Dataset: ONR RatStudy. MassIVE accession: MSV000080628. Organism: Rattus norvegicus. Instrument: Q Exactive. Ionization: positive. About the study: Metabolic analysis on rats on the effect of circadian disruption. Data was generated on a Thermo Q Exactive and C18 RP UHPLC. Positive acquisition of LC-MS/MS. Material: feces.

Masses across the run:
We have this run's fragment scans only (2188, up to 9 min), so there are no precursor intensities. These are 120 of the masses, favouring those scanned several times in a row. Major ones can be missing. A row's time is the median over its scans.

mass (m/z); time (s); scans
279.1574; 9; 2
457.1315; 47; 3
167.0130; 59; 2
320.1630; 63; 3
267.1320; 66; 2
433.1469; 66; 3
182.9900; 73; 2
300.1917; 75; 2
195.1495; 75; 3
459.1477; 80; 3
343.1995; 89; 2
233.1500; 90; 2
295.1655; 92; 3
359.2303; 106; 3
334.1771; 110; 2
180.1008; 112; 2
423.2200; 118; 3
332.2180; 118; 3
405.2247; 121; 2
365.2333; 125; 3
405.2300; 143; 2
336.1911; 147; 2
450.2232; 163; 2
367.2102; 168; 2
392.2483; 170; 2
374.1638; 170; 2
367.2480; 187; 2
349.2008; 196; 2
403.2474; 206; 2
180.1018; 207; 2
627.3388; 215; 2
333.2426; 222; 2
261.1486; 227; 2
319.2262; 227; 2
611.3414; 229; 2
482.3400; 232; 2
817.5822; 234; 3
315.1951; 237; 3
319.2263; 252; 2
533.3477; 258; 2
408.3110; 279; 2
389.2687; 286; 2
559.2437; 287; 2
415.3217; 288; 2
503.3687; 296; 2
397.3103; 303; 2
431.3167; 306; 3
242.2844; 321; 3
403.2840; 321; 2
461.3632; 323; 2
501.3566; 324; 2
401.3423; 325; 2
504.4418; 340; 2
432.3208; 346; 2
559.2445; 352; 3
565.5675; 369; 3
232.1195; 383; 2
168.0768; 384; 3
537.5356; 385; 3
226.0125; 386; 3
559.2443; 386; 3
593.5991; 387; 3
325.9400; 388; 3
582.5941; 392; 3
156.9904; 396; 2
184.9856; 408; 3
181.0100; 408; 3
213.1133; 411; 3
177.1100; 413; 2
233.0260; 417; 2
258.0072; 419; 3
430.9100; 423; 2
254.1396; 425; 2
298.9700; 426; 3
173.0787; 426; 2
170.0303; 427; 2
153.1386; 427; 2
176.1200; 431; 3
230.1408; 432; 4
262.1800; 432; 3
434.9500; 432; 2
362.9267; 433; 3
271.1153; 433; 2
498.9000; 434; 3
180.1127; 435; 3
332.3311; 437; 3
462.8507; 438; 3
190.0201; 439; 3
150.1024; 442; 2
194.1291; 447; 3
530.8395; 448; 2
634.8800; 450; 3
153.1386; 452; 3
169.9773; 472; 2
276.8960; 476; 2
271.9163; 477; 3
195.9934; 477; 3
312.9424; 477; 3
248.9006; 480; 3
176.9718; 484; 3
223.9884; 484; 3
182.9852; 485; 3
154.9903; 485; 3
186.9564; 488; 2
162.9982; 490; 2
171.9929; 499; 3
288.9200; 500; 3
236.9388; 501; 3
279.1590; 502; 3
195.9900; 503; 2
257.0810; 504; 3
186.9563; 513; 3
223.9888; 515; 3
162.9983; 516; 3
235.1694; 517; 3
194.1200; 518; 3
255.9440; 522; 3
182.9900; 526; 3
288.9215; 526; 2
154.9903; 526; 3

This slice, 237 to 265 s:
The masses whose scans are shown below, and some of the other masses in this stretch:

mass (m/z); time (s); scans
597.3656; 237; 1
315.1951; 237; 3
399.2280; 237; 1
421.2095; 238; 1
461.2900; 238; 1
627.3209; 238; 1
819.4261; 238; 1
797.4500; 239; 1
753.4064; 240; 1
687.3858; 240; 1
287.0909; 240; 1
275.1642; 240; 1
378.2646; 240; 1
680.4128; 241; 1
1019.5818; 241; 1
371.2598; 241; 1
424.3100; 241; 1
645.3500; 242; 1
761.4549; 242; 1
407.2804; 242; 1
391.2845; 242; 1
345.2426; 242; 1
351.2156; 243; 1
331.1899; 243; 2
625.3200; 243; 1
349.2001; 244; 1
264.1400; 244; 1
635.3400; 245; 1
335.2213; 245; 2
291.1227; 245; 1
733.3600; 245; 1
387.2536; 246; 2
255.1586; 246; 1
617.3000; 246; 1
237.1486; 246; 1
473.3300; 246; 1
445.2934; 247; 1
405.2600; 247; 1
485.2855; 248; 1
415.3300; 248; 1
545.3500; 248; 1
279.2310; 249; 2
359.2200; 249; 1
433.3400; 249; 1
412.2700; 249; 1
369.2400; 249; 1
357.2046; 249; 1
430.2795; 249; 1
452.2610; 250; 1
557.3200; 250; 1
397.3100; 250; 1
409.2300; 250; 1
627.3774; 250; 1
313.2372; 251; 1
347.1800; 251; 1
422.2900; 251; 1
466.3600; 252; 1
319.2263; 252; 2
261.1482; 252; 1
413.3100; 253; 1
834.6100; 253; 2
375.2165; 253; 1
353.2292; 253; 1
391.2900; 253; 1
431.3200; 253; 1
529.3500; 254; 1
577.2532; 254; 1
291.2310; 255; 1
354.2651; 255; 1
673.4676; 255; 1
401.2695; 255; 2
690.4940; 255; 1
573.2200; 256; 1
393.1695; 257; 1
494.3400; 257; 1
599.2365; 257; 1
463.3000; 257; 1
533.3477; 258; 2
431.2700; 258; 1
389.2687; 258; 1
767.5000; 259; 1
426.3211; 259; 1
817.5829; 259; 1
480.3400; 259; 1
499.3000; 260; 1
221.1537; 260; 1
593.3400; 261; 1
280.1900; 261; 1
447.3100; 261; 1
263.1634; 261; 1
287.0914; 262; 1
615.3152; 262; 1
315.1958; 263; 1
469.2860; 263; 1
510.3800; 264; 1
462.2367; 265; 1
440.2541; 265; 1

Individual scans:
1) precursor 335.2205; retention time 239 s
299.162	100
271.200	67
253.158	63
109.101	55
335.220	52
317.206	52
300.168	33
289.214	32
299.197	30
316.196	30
Tentative composition C20H31O4+.

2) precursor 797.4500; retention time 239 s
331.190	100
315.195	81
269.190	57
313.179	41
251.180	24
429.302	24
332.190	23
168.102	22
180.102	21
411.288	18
No annotation.

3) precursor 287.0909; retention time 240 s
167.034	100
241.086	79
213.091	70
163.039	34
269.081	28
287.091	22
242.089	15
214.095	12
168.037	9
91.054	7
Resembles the [M+H]+ spectrum of a known compound (O=C1C(O)c2c(O)cc(O)cc2OC1c1ccccc1, m/z 273.0757); the precursor differs by +CH2. Ion C16H15O5+, neutral C16H14O5. Reads as one more CH2 (methylated form or homolog).
Annotated peaks: m/z 287.091 C16H15O5+ (precursor); m/z 269.081 C16H13O4+ (H2O lost); m/z 241.086 C15H13O3+ (CH2O2 lost); m/z 213.091 C14H13O2+ (C2H2O3 lost); m/z 167.034 C8H7O4+; m/z 163.039 C9H7O3+; m/z 91.054 C7H7+

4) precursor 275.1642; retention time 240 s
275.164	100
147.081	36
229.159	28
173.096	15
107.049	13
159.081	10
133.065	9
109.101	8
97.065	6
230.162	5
Tentatively Podocarpic acid, CC1(C(=O)O)CCCC2(C)c3cc(O)ccc3CCC12 (C17H22O3, [M+H]+). (p = 0.62).
Annotated peaks: m/z 275.164 C17H23O3+ (precursor); m/z 229.159 C16H21O+ (CH2O2 lost); m/z 173.096 C12H13O+; m/z 159.081 C11H11O+; m/z 147.081 C10H11O+; m/z 133.065 C9H9O+; m/z 109.101 C8H13+; m/z 107.049 C7H7O+; m/z 97.065 C6H9O+
Chance of each structure for C17H22O3 [M+H]+: Podocarpic acid, CC1(C(=O)O)CCCC2(C)c3cc(O)ccc3CCC12 (0.62); 13-Hydroxy-8,11,13-podocarpatrien-18-oic acid, CC1(C(=O)O)CCCC2(C)c3ccc(O)cc3CCC12 (0.09); CC12CCC(=O)C=C1CCC1C2=CCCC1(C)C(=O)O (0.07); not listed (0.22)

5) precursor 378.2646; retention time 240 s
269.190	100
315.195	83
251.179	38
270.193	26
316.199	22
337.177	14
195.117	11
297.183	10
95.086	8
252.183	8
C22H36NO4+; most likely C22H32O4 as [M+NH4]+. No structure assigned. (p = 0.85). Likely class: Prenol lipids.
Annotated peaks: m/z 315.195 C20H27O3+; m/z 297.183 C20H25O2+; m/z 269.190 C19H25O+; m/z 251.179 C19H23+; m/z 195.117 C15H15+; m/z 95.086 C7H11+

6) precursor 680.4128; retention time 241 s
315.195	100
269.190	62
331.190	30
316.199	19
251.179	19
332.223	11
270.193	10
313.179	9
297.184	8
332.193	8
Tentative composition C40H58NO8+. (p = 0.56).
Annotated peaks: m/z 332.223 C20H30NO3+; m/z 331.190 C20H27O4+; m/z 315.195 C20H27O3+; m/z 313.179 C20H25O3+; m/z 297.184 C20H25O2+; m/z 269.190 C19H25O+; m/z 251.179 C19H23+

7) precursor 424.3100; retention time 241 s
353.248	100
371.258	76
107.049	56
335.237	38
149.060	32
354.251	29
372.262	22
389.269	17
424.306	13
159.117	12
Small ions: 159.117 C12H15+.

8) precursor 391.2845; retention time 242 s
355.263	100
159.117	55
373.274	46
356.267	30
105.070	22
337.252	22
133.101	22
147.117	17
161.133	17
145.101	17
[M+H-H2O]+ of C24H40O5; probably cholic acid, CC(CCC(=O)O)C1CCC2C3C(O)CC4CC(O)CCC4(C)C3CC(O)C12C or a near isomer. (p = 0.74). Likely class: Steroids and steroid derivatives.
Annotated peaks: m/z 373.274 C24H37O3+ (H2O lost); m/z 355.263 C24H35O2+ (2 H2O lost); m/z 337.252 C24H33O+ (3 H2O lost); m/z 161.133 C12H17+; m/z 159.117 C12H15+; m/z 147.117 C11H15+; m/z 145.101 C11H13+; m/z 133.101 C10H13+; m/z 105.070 C8H9+
Chance of each structure: cholic acid, CC(CCC(=O)O)C1CCC2C3C(O)CC4CC(O)CCC4(C)C3CC(O)C12C as [M+H-H2O]+ (0.35); CC(CCC(=O)O)C1CCC2C3CCC4CC(O)CCC4(C)C34OC4CC12C as [M+H]+ (0.04); 3beta-Hydroxy-11-oxo-5beta-cholan-24-oic Acid, CC(CCC(=O)O)C1CCC2C3CCC4CC(O)CCC4(C)C3C(=O)CC12C as [M+H]+ (0.04); CC(CCC(=O)O)C1CCC2C3C(O)CC4CC(O)CCC4(C)C3C(O)CC12C as [M+H-H2O]+ (0.04); 3alpha,12alpha,15alpha-Trihydroxy-5beta-cholan-24-oic Acid, CC(CCC(=O)O)C1CC(O)C2C3CCC4CC(O)CCC4(C)C3CC(O)C12C as [M+H-H2O]+ (0.04); not listed (0.49)

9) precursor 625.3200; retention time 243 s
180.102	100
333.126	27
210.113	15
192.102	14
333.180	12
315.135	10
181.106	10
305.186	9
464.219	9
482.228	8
C33H45N4O8+; most likely C33H44N4O8 as [M+H]+. No structure assigned. This scan alone may not settle the call. (p = 0.74).
Annotated peaks: m/z 482.228 C26H32N3O6+; m/z 464.219 C26H30N3O5+; m/z 333.180 C18H25N2O4+; m/z 315.135 C17H19N2O4+; m/z 305.186 C17H25N2O3+; m/z 210.113 C11H16NO3+; m/z 192.102 C11H14NO2+; m/z 180.102 C10H14NO2+

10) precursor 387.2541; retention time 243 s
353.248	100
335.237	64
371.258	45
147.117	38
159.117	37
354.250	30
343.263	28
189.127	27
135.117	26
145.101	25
The ion is C24H35O4+. (p = 0.98). Likely class: Steroids and steroid derivatives.
Annotated peaks: m/z 343.263 C23H35O2+ (CO2 lost); m/z 189.127 C13H17O+; m/z 159.117 C12H15+; m/z 147.117 C11H15+; m/z 145.101 C11H13+; m/z 135.117 C10H15+

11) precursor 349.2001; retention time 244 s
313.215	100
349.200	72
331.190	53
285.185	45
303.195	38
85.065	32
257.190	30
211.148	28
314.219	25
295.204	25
The ion is C20H29O5+. (p = 0.98).
Annotated peaks: m/z 349.200 C20H29O5+ (precursor); m/z 331.190 C20H27O4+ (H2O lost); m/z 303.195 C19H27O3+ (CH2O2 lost); m/z 285.185 C19H25O2+ (CH2O2 + H2O lost); m/z 257.190 C18H25O+ (C2H4O4 lost); m/z 211.148 C16H19+; m/z 85.065 C5H9O+

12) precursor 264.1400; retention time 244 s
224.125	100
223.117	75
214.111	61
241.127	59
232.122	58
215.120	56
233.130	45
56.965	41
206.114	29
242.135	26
Unknown.

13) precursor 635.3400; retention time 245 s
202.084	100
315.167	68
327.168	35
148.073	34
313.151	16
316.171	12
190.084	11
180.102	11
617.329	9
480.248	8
Tentative composition C33H48N4NaO7+. (p = 0.69).
Annotated peaks: m/z 617.329 C33H46N4NaO6+ (H2O lost); m/z 202.084 C10H13NNaO2+; m/z 190.084 C9H13NNaO2+; m/z 180.102 C10H14NO2+; m/z 148.073 C7H11NNaO+

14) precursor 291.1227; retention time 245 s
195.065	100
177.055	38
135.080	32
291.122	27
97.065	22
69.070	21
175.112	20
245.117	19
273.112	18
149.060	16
C16H19O5+; most likely C16H18O5 as [M+H]+. No structure assigned. (p = 0.78).
Annotated peaks: m/z 291.122 C16H19O5+ (precursor); m/z 273.112 C16H17O4+ (H2O lost); m/z 245.117 C15H17O3+ (CH2O2 lost); m/z 195.065 C10H11O4+ (C6H8O lost); m/z 177.055 C10H9O3+; m/z 175.112 C12H15O+; m/z 149.060 C9H9O2+; m/z 135.080 C9H11O+; m/z 97.065 C6H9O+; m/z 69.070 C5H9+

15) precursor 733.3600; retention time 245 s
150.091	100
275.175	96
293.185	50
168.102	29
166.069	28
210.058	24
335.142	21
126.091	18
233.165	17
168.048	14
Not annotated.

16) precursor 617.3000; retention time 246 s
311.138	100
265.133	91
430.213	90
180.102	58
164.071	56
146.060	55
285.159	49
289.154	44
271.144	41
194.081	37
C34H41N4O7+; most likely C34H40N4O7 as [M+H]+. No structure assigned. (p = 0.97).
Annotated peaks: m/z 430.213 C26H28N3O3+; m/z 311.138 C18H19N2O3+; m/z 289.154 C16H21N2O3+; m/z 285.159 C17H21N2O2+; m/z 271.144 C16H19N2O2+; m/z 265.133 C17H17N2O+; m/z 194.081 C10H12NO3+; m/z 180.102 C10H14NO2+; m/z 164.071 C9H10NO2+; m/z 146.060 C9H8NO+
Chance of each structure for C34H40N4O7 [M+H]+: C=CC1=C(C)C(Cc2[nH]c(C3c4[nH]c(Cc5[nH]c(C=O)c(C)c5CC)c(C)c4C(O)C3C(=O)O)c(CCC(=O)O)c2C)NC1=O (in silico) (0.11); not listed (0.89)

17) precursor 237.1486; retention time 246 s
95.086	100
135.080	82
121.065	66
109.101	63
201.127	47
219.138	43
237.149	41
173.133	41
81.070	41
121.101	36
The ion is C14H21O3+. (p = 1.00).
Annotated peaks: m/z 237.149 C14H21O3+ (precursor); m/z 219.138 C14H19O2+ (H2O lost); m/z 201.127 C14H17O+ (2 H2O lost); m/z 173.133 C13H17+ (CH2O2 + H2O lost); m/z 135.080 C9H11O+; m/z 121.101 C9H13+; m/z 121.065 C8H9O+; m/z 109.101 C8H13+; m/z 95.086 C7H11+; m/z 81.070 C6H9+

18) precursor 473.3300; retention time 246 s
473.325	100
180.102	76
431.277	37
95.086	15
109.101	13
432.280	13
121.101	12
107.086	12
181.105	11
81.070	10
Small ions: 121.101 C9H13+, 109.101 C8H13+, 107.086 C8H11+, 95.086 C7H11+, 81.070 C6H9+.

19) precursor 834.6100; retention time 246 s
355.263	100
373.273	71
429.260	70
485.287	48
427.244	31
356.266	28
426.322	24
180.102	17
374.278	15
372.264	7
Tentative composition C48H84NO10+. (p = 0.53).
Annotated peaks: m/z 429.260 C33H33+; m/z 427.244 C33H31+; m/z 426.322 C24H44NO5+; m/z 373.273 C24H37O3+; m/z 355.263 C24H35O2+; m/z 180.102 C10H14NO2+

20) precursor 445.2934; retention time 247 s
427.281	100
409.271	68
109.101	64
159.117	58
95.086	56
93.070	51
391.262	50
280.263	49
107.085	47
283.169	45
Tentative composition C27H41O5+. This scan alone may not settle the call. (p = 0.61).
Annotated peaks: m/z 391.262 C27H35O2+ (3 H2O lost); m/z 283.169 C19H23O2+; m/z 159.117 C12H15+; m/z 109.101 C8H13+; m/z 107.085 C8H11+; m/z 95.086 C7H11+; m/z 93.070 C7H9+

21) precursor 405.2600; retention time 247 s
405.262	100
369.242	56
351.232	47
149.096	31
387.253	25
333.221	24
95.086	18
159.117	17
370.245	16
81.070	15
Tentative composition C22H38NaO5+. This scan alone may not settle the call. (p = 0.82).
Annotated peaks: m/z 405.262 C22H38NaO5+ (precursor); m/z 387.253 C22H36NaO4+ (H2O lost); m/z 159.117 C12H15+; m/z 149.096 C10H13O+; m/z 95.086 C7H11+; m/z 81.070 C6H9+

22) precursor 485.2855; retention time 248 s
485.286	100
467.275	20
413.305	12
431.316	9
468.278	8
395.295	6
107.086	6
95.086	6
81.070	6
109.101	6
C27H42NaO6+; most likely C27H42O6 as [M+Na]+. No structure assigned. This scan alone may not settle the call. (p = 0.79).
Annotated peaks: m/z 485.286 C27H42NaO6+ (precursor); m/z 467.275 C27H40NaO5+ (H2O lost); m/z 109.101 C8H13+; m/z 107.086 C8H11+; m/z 95.086 C7H11+; m/z 81.070 C6H9+

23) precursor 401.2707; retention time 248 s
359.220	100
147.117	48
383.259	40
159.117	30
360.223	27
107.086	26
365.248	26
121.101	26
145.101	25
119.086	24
C25H37O4+; most likely C25H36O4 as [M+H]+. No structure assigned. (p = 0.76).
Annotated peaks: m/z 383.259 C25H35O3+ (H2O lost); m/z 365.248 C25H33O2+ (2 H2O lost); m/z 159.117 C12H15+; m/z 147.117 C11H15+; m/z 145.101 C11H13+; m/z 121.101 C9H13+; m/z 119.086 C9H11+; m/z 107.086 C8H11+

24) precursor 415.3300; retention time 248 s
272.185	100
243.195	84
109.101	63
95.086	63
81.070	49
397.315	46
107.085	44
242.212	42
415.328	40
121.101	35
Small ions: 121.101 C9H13+, 109.101 C8H13+, 107.085 C8H11+, 95.086 C7H11+, 81.070 C6H9+.

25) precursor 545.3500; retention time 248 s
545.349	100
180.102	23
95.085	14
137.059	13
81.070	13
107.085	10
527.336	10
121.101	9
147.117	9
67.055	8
Tentative composition C32H49O7+. This scan alone may not settle the call. (p = 0.54).
Annotated peaks: m/z 545.349 C32H49O7+ (precursor); m/z 527.336 C32H47O6+ (H2O lost); m/z 147.117 C11H15+; m/z 137.059 C8H9O2+; m/z 121.101 C9H13+; m/z 107.085 C8H11+; m/z 95.085 C7H11+; m/z 81.070 C6H9+; m/z 67.055 C5H7+

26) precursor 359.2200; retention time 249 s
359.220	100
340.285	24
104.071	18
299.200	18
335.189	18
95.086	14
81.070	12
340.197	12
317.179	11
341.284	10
C20H32NaO4+; most likely C20H32O4 as [M+Na]+. No structure assigned. (p = 0.96).
Annotated peaks: m/z 359.220 C20H32NaO4+ (precursor); m/z 299.200 C20H27O2+; m/z 95.086 C7H11+; m/z 81.070 C6H9+

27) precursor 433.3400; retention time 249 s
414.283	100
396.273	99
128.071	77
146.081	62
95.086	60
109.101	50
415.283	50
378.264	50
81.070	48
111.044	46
Small ions: 146.081 C6H12NO3+, 109.101 C8H13+, 95.086 C7H11+, 81.070 C6H9+.

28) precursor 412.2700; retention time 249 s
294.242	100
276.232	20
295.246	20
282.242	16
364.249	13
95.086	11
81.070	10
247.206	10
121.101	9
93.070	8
The ion is C22H38NO6+. (p = 0.97).
Annotated peaks: m/z 364.249 C21H34NO4+ (CH4O2 lost); m/z 294.242 C18H32NO2+; m/z 282.242 C17H32NO2+; m/z 276.232 C18H30NO+; m/z 247.206 C17H27O+; m/z 121.101 C9H13+; m/z 95.086 C7H11+; m/z 93.070 C7H9+; m/z 81.070 C6H9+

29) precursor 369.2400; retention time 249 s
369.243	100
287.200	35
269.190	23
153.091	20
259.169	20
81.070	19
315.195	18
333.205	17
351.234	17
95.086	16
Tentative composition C22H34NaO3+. (p = 0.69).
Annotated peaks: m/z 369.243 C22H34NaO3+ (precursor); m/z 269.190 C19H25O+; m/z 259.169 C17H23O2+; m/z 153.091 C9H13O2+; m/z 95.086 C7H11+; m/z 81.070 C6H9+

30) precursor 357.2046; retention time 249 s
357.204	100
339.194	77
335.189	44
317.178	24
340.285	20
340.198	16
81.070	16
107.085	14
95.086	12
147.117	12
C20H30NaO4+; most likely C20H30O4 as [M+Na]+. No structure assigned. (p = 0.88).
Annotated peaks: m/z 357.204 C20H30NaO4+ (precursor); m/z 339.194 C20H28NaO3+ (H2O lost); m/z 147.117 C11H15+; m/z 107.085 C8H11+; m/z 95.086 C7H11+; m/z 81.070 C6H9+

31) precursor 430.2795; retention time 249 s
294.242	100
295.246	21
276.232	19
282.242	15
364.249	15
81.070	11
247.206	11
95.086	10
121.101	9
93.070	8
Tentative composition C22H40NO7+. (p = 0.78).
Annotated peaks: m/z 364.249 C21H34NO4+; m/z 294.242 C18H32NO2+; m/z 282.242 C17H32NO2+; m/z 276.232 C18H30NO+; m/z 247.206 C17H27O+; m/z 121.101 C9H13+; m/z 95.086 C7H11+; m/z 93.070 C7H9+; m/z 81.070 C6H9+

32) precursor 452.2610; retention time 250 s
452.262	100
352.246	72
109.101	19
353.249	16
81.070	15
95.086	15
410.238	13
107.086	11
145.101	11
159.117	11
Tentative composition C22H39NNaO7+. This ion alone may not settle the call. (p = 0.76).
Annotated peaks: m/z 452.262 C22H39NNaO7+ (precursor); m/z 352.246 C18H35NNaO4+; m/z 159.117 C12H15+; m/z 145.101 C11H13+; m/z 109.101 C8H13+; m/z 107.086 C8H11+; m/z 95.086 C7H11+; m/z 81.070 C6H9+

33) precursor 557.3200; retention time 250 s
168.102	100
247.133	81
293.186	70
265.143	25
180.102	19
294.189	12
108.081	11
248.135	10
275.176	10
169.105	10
Small ions: 108.081 C7H10N+.

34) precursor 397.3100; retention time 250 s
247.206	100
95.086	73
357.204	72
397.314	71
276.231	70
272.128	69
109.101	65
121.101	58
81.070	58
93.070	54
Small ions: 121.101 C9H13+, 109.101 C8H13+, 95.086 C7H11+, 93.070 C7H9+, 81.070 C6H9+.

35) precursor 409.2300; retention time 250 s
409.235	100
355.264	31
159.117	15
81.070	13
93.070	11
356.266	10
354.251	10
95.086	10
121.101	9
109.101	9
Small ions: 159.117 C12H15+, 121.101 C9H13+, 109.101 C8H13+, 95.086 C7H11+, 93.070 C7H9+, 81.070 C6H9+.

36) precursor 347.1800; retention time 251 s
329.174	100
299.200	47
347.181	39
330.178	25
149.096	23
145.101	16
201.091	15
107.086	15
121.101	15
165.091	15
Small ions: 145.101 C11H13+, 121.101 C9H13+, 107.086 C8H11+.

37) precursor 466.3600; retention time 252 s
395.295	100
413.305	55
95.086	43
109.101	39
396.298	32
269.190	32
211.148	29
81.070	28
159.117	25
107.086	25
Small ions: 159.117 C12H15+, 109.101 C8H13+, 107.086 C8H11+, 95.086 C7H11+, 81.070 C6H9+.

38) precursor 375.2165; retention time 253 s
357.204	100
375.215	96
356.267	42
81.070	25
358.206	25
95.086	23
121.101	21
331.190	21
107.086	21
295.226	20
C20H32NaO5+; most likely C20H32O5 as [M+Na]+. No structure assigned. (p = 0.93).
Annotated peaks: m/z 375.215 C20H32NaO5+ (precursor); m/z 357.204 C20H30NaO4+ (H2O lost); m/z 121.101 C9H13+; m/z 107.086 C8H11+; m/z 95.086 C7H11+; m/z 81.070 C6H9+

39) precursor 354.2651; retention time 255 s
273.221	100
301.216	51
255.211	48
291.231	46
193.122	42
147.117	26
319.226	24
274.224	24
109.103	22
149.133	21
The ion is C20H36NO4+. (p = 1.00).
Annotated peaks: m/z 319.226 C20H31O3+ (H2O + NH3 lost); m/z 301.216 C20H29O2+ (2 H2O + NH3 lost); m/z 291.231 C19H31O2+ (CH5NO2 lost); m/z 273.221 C19H29O+; m/z 255.211 C19H27+; m/z 193.122 C12H17O2+; m/z 149.133 C11H17+; m/z 147.117 C11H15+

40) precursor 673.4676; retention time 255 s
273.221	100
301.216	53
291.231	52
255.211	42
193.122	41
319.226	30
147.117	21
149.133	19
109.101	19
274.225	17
The ion is C40H65O8+. (p = 0.91).
Annotated peaks: m/z 319.226 C20H31O3+; m/z 301.216 C20H29O2+; m/z 291.231 C19H31O2+; m/z 273.221 C19H29O+; m/z 255.211 C19H27+; m/z 193.122 C12H17O2+; m/z 149.133 C11H17+; m/z 147.117 C11H15+; m/z 109.101 C8H13+

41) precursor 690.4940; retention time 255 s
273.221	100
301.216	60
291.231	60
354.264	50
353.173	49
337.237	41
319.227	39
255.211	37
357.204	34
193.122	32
Tentative composition C40H68NO8+. (p = 0.80).
Annotated peaks: m/z 354.264 C20H36NO4+; m/z 337.237 C20H33O4+; m/z 319.227 C20H31O3+; m/z 301.216 C20H29O2+; m/z 291.231 C19H31O2+; m/z 273.221 C19H29O+; m/z 255.211 C19H27+; m/z 193.122 C12H17O2+

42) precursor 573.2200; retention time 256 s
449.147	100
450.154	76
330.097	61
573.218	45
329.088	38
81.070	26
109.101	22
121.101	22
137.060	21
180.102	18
Small ions: 121.101 C9H13+, 109.101 C8H13+, 81.070 C6H9+.

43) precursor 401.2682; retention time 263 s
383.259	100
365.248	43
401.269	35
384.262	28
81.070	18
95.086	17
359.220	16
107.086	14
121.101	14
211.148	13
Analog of 9-acetyl-17-hydroxy-10,14-dimethyl-20-oxahexacyclo[11.9.0.0<2,10>.0<4,9>.0<14, 19>.0<19,21>]docosane (CC(=O)C12CCCCC1CC1C3CC4OC45CC(O)CCC5(C)C3CCC12C); mass difference +13.9793, +O -H2. That gives C25H36O4 ([M+H]+). The link is tentative.
Annotated peaks: m/z 401.269 C25H37O4+ (precursor); m/z 383.259 C25H35O3+ (H2O lost); m/z 365.248 C25H33O2+ (2 H2O lost); m/z 211.148 C16H19+; m/z 121.101 C9H13+; m/z 107.086 C8H11+; m/z 95.086 C7H11+; m/z 81.070 C6H9+

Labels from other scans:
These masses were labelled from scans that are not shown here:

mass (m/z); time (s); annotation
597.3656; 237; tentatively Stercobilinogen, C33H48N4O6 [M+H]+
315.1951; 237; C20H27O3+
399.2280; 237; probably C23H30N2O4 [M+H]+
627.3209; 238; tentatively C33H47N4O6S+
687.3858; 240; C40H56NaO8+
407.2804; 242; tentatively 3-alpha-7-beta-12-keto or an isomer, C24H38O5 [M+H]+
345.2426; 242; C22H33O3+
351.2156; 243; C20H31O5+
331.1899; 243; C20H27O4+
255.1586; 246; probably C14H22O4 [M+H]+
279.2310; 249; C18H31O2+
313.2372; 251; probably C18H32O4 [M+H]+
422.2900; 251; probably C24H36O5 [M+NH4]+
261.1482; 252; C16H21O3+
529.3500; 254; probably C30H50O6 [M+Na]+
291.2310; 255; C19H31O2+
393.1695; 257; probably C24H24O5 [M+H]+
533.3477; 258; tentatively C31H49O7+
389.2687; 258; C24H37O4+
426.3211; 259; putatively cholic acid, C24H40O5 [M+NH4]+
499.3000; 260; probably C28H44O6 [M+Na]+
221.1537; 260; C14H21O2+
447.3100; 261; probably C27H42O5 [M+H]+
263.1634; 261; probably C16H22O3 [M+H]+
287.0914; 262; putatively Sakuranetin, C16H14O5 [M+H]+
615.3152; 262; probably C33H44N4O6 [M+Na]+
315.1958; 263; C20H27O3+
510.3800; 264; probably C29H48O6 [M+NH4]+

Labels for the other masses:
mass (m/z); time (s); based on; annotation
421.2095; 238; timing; probably [M+Na]+ of the molecule that gives 399.2280 (C23H30N2O4)
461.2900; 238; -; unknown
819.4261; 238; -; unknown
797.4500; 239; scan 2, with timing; probably [2M+H]+ of the molecule that gives 399.2280 (C23H30N2O4)
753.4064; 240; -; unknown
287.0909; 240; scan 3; probably C16H14O5 [M+H]+
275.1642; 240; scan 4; tentatively Podocarpic acid, C17H22O3 [M+H]+
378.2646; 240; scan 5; probably C22H32O4 [M+NH4]+
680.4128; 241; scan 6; tentatively C40H58NO8+
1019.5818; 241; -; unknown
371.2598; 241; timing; probably [M+H-2H2O]+ of the molecule that gives 407.2804 (tentatively 3-alpha-7-beta-12-keto or an isomer)
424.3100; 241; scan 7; unknown
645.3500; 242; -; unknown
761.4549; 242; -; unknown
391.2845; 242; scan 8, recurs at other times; likely cholic acid or an isomer, C24H40O5 [M+H-H2O]+ (perhaps background, or a peak's tail)
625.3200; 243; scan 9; probably C33H44N4O8 [M+H]+
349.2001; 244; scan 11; C20H29O5+
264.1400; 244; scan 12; unknown
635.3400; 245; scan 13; tentatively C33H48N4NaO7+
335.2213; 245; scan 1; tentatively C20H31O4+
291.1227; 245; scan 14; probably C16H18O5 [M+H]+
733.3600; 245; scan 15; unknown
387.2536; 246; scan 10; C24H35O4+
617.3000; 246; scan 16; probably C34H40N4O7 [M+H]+
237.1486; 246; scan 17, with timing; probably [M+H-H2O]+ of the molecule that gives 255.1586 (C14H22O4)
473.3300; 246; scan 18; unknown
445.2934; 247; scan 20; tentatively C27H41O5+
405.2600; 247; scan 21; tentatively C22H38NaO5+
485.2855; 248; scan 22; probably C27H42O6 [M+Na]+
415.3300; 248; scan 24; unknown
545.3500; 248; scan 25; tentatively C32H49O7+
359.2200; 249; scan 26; probably C20H32O4 [M+Na]+
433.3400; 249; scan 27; unknown
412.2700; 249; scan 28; C22H38NO6+
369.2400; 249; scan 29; tentatively C22H34NaO3+
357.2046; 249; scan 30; probably C20H30O4 [M+Na]+
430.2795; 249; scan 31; tentatively C22H40NO7+
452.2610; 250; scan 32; tentatively C22H39NNaO7+
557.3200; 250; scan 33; unknown
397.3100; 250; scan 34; unknown
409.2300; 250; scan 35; unknown
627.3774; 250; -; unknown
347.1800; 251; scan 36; unknown
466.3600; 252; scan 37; unknown
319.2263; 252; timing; probably [M+H-H2O]+ of the molecule that gives 359.2200 (C20H32O4)
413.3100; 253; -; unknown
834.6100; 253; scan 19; tentatively C48H84NO10+
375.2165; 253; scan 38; probably C20H32O5 [M+Na]+
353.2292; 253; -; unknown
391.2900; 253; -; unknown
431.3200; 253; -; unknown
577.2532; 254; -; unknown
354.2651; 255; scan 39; C20H36NO4+
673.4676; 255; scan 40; C40H65O8+
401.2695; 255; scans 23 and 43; probably C25H36O4 [M+H]+
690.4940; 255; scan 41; tentatively C40H68NO8+
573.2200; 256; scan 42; unknown
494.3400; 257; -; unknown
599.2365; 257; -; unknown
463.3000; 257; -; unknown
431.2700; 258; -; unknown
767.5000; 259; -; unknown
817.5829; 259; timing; probably [2M+H]+ of the molecule that gives 426.3211 (putatively cholic acid)
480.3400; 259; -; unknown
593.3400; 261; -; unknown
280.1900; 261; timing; probably [M+NH4]+ of the molecule that gives 263.1634 (C16H22O3)
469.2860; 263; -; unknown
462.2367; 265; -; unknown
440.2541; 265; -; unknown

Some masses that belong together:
- At 237 s, 3 masses probably come from one molecule, C23H30N2O4: 399.2280 [M+H]+, 421.2095 [M+Na]+ and 797.4500 [2M+H]+.
- At 242 s, 2 masses probably come from one molecule, tentatively 3-alpha-7-beta-12-keto or an isomer (C24H38O5): 407.2804 [M+H]+ and 371.2598 [M+H-2H2O]+.
- At 246 s, 2 masses probably come from one molecule, C14H22O4: 255.1586 [M+H]+ and 237.1486 [M+H-H2O]+.
- At 249 s, 2 masses probably come from one molecule, C20H32O4: 359.2200 [M+Na]+ and 319.2263 [M+H-H2O]+.
- At 259 s, 2 masses probably come from one molecule, putatively cholic acid (C24H40O5): 426.3211 [M+NH4]+ and 817.5829 [2M+H]+.
- At 261 s, 2 masses probably come from one molecule, C16H22O3: 263.1634 [M+H]+ and 280.1900 [M+NH4]+.